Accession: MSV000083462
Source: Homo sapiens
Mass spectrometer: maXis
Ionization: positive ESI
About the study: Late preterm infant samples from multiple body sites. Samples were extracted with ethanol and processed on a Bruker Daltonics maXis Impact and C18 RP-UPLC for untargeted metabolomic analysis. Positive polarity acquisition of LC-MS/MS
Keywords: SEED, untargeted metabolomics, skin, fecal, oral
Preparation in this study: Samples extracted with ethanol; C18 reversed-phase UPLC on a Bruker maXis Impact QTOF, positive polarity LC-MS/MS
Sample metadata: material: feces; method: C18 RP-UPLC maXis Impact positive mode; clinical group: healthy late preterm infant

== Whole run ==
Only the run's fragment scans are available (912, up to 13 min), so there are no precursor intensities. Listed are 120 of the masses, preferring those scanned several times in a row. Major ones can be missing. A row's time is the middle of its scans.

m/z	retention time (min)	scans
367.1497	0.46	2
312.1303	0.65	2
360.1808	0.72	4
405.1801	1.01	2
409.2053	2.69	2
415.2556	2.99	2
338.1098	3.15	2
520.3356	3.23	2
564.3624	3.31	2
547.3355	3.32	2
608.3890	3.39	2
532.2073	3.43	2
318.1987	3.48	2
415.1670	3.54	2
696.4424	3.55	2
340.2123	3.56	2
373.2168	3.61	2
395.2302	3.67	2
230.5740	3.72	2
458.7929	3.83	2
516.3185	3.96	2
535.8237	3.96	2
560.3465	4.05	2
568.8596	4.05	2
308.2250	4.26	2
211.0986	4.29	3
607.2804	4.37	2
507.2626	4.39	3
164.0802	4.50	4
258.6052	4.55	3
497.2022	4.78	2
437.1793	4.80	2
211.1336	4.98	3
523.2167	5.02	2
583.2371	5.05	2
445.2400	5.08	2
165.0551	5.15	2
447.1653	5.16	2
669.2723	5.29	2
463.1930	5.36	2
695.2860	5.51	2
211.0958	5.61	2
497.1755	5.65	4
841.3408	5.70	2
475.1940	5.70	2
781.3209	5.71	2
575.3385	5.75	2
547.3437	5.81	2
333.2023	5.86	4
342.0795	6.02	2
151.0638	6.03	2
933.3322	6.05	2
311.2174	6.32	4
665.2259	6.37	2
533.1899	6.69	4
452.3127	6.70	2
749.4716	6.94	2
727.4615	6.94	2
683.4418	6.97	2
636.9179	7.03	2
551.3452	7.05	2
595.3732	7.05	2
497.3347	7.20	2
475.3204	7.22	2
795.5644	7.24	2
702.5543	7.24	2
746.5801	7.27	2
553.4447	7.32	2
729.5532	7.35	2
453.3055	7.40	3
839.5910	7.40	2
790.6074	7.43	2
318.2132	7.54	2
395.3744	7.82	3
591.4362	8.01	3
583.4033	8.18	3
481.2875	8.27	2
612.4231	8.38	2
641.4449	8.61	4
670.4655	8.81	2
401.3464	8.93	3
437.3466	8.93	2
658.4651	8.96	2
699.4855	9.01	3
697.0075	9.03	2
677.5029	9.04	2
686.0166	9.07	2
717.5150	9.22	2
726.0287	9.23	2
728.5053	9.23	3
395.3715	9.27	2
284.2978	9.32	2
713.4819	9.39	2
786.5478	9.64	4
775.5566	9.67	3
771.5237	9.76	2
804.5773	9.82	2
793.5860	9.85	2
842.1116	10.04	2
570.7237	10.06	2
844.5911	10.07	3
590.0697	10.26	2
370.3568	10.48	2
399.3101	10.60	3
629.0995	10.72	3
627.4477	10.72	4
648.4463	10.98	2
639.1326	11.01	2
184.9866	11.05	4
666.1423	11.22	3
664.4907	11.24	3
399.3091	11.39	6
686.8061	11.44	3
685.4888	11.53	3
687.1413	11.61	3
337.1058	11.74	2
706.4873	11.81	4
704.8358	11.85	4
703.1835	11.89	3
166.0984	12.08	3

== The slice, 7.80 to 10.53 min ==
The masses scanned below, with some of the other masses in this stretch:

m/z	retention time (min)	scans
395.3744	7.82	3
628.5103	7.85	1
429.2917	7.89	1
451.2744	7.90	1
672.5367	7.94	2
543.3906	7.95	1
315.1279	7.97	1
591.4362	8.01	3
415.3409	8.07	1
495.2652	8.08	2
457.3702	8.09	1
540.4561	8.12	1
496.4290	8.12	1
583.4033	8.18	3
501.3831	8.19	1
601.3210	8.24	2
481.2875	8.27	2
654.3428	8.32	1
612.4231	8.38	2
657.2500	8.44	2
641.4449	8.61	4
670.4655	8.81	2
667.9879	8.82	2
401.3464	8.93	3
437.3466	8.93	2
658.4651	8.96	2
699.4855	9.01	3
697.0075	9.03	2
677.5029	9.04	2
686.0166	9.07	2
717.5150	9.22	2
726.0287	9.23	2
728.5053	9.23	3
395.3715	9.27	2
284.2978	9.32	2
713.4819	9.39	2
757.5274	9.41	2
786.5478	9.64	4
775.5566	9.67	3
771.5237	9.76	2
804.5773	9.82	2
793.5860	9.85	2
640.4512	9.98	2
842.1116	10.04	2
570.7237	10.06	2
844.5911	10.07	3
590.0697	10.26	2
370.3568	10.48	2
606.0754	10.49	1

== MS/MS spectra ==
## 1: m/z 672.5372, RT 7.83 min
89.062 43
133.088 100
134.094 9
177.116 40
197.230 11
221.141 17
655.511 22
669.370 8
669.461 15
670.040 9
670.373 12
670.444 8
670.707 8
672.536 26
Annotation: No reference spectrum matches. No formula scored well. Precursor loses NH3 to 655.511.

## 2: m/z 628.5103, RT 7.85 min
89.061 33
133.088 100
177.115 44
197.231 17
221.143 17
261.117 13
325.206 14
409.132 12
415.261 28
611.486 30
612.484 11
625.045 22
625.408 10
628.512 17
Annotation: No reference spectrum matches. No formula scored well. Precursor loses NH3 to 611.486. By mass alone: 89.061 C4H9O2+.

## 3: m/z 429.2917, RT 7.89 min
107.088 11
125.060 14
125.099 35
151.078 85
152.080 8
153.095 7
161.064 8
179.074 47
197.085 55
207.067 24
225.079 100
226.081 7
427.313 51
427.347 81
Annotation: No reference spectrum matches. No formula scored well. By mass alone: 125.099 C8H13O+, 107.088 C8H11+.

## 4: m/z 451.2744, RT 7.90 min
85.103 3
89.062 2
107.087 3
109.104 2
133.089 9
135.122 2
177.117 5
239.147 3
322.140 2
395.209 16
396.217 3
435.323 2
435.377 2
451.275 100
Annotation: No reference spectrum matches. No formula scored well. By mass alone: 107.087 C8H11+, 85.103 C6H13+.

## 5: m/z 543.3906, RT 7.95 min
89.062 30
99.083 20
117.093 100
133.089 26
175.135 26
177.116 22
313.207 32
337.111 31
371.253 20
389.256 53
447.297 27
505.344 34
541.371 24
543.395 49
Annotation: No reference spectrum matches. No formula scored well. By mass alone: 117.093 C6H13O2+, 99.083 C6H11O+.

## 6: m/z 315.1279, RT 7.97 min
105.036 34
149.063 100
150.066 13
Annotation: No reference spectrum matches. Formula candidates: C16H19N4OS+, score 0.48.

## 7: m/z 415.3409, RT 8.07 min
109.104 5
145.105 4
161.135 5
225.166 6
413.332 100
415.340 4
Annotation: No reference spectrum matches. Formula candidates: C24H47O5+, score 0.32.

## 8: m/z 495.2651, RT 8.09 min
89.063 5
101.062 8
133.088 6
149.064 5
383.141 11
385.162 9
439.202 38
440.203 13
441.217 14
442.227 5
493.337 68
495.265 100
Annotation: Tentative composition C30H40O4P+. This scan alone may not settle the call.

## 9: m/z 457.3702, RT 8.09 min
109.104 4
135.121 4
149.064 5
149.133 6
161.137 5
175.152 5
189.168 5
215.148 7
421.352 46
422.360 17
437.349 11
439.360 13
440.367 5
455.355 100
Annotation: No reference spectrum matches. Formula candidates: C30H49O3+, score 0.89. Assuming C30H49O3+: fragments: 439.360 C30H47O2+, 421.352 C30H45O+, 149.133 C11H17+. Precursor loses H2O to 439.360, 2 H2O to 421.352.

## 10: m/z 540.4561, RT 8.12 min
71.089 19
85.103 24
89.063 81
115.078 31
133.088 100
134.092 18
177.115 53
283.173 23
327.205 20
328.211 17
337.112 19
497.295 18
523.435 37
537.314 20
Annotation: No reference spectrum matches. No formula scored well. Precursor loses NH3 to 523.435. By mass alone: 85.103 C6H13+.

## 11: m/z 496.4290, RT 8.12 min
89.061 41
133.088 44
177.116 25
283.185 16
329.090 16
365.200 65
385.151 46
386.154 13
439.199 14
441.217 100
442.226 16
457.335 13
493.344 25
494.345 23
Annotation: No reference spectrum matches. No formula scored well. By mass alone: 89.061 C4H9O2+.

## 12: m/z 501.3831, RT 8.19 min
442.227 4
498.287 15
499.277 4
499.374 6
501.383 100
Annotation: Tentative composition C26H54NaO7+. Another ion of the same compound would help confirm this.

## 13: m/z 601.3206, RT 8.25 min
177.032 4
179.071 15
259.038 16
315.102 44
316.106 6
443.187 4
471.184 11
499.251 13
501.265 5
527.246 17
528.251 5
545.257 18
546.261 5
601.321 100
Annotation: C28H51NaO10P+; most likely C28H51O10P as [M+Na]+. No structure assigned. This scan alone may not settle the call.
Annotated peaks: 527.246: C24H41NaO9P+ (loss of C4H10O); 545.257: C24H43NaO10P+ (loss of C4H8); 601.321: precursor

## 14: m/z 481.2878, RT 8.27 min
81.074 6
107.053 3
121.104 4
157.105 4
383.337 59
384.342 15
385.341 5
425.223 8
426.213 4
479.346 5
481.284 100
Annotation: Tentative composition C32H37N2O2+. This scan alone may not settle the call.

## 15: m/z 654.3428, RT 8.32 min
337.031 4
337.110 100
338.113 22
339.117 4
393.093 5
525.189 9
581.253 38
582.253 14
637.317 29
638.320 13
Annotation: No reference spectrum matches. Formula candidates: C33H53NO10P+, score 0.28; C38H49NNaO7+, score 0.13; C35H48N3O9+, score 0.12. Precursor loses NH3 to 637.317.

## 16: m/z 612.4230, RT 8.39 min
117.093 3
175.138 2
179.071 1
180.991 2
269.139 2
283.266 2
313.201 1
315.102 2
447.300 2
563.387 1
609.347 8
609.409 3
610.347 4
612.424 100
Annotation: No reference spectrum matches. No formula scored well. By mass alone: 117.093 C6H13O2+.

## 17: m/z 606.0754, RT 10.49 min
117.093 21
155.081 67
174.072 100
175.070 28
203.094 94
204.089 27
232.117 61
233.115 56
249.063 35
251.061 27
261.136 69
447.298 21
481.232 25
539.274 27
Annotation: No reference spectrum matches. No formula scored well. By mass alone: 117.093 C6H13O2+.

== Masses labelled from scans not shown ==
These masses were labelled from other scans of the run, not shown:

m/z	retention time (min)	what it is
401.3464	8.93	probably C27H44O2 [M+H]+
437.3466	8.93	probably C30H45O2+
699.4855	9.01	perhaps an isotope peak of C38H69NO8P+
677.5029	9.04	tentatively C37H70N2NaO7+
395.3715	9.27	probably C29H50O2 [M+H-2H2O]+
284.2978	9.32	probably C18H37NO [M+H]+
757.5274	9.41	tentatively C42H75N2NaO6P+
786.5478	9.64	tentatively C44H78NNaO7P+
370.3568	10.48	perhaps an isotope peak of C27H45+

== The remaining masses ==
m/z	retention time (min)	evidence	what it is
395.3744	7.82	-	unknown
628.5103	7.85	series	probably a PEG-type polymer or detergent, one of a series 44.026 Da apart in neutral mass
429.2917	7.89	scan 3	unknown
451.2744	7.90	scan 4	unknown
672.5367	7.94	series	probably a PEG-type polymer or detergent, one of a series 44.026 Da apart in neutral mass
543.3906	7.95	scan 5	unknown
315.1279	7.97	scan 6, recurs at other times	unknown (perhaps background, or a peak's tail)
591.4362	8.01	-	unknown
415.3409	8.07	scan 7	unknown
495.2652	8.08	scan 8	tentatively C30H40O4P+
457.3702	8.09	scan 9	unknown
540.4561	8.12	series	probably a PEG-type polymer or detergent, one of a series 44.026 Da apart in neutral mass
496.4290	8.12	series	probably a PEG-type polymer or detergent, one of a series 44.026 Da apart in neutral mass
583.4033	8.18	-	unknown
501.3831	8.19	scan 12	tentatively C26H54NaO7+
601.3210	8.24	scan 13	probably C28H51O10P [M+Na]+
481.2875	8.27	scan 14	tentatively C32H37N2O2+
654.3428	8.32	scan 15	unknown
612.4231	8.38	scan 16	unknown
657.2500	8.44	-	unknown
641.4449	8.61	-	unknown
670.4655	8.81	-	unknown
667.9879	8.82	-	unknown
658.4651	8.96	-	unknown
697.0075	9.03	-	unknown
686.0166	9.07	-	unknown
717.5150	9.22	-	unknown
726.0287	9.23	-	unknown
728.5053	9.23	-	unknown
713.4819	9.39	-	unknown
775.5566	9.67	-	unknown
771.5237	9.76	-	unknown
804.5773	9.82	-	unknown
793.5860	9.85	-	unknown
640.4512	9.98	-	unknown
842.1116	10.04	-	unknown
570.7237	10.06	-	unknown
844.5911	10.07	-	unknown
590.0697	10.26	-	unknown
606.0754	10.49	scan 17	unknown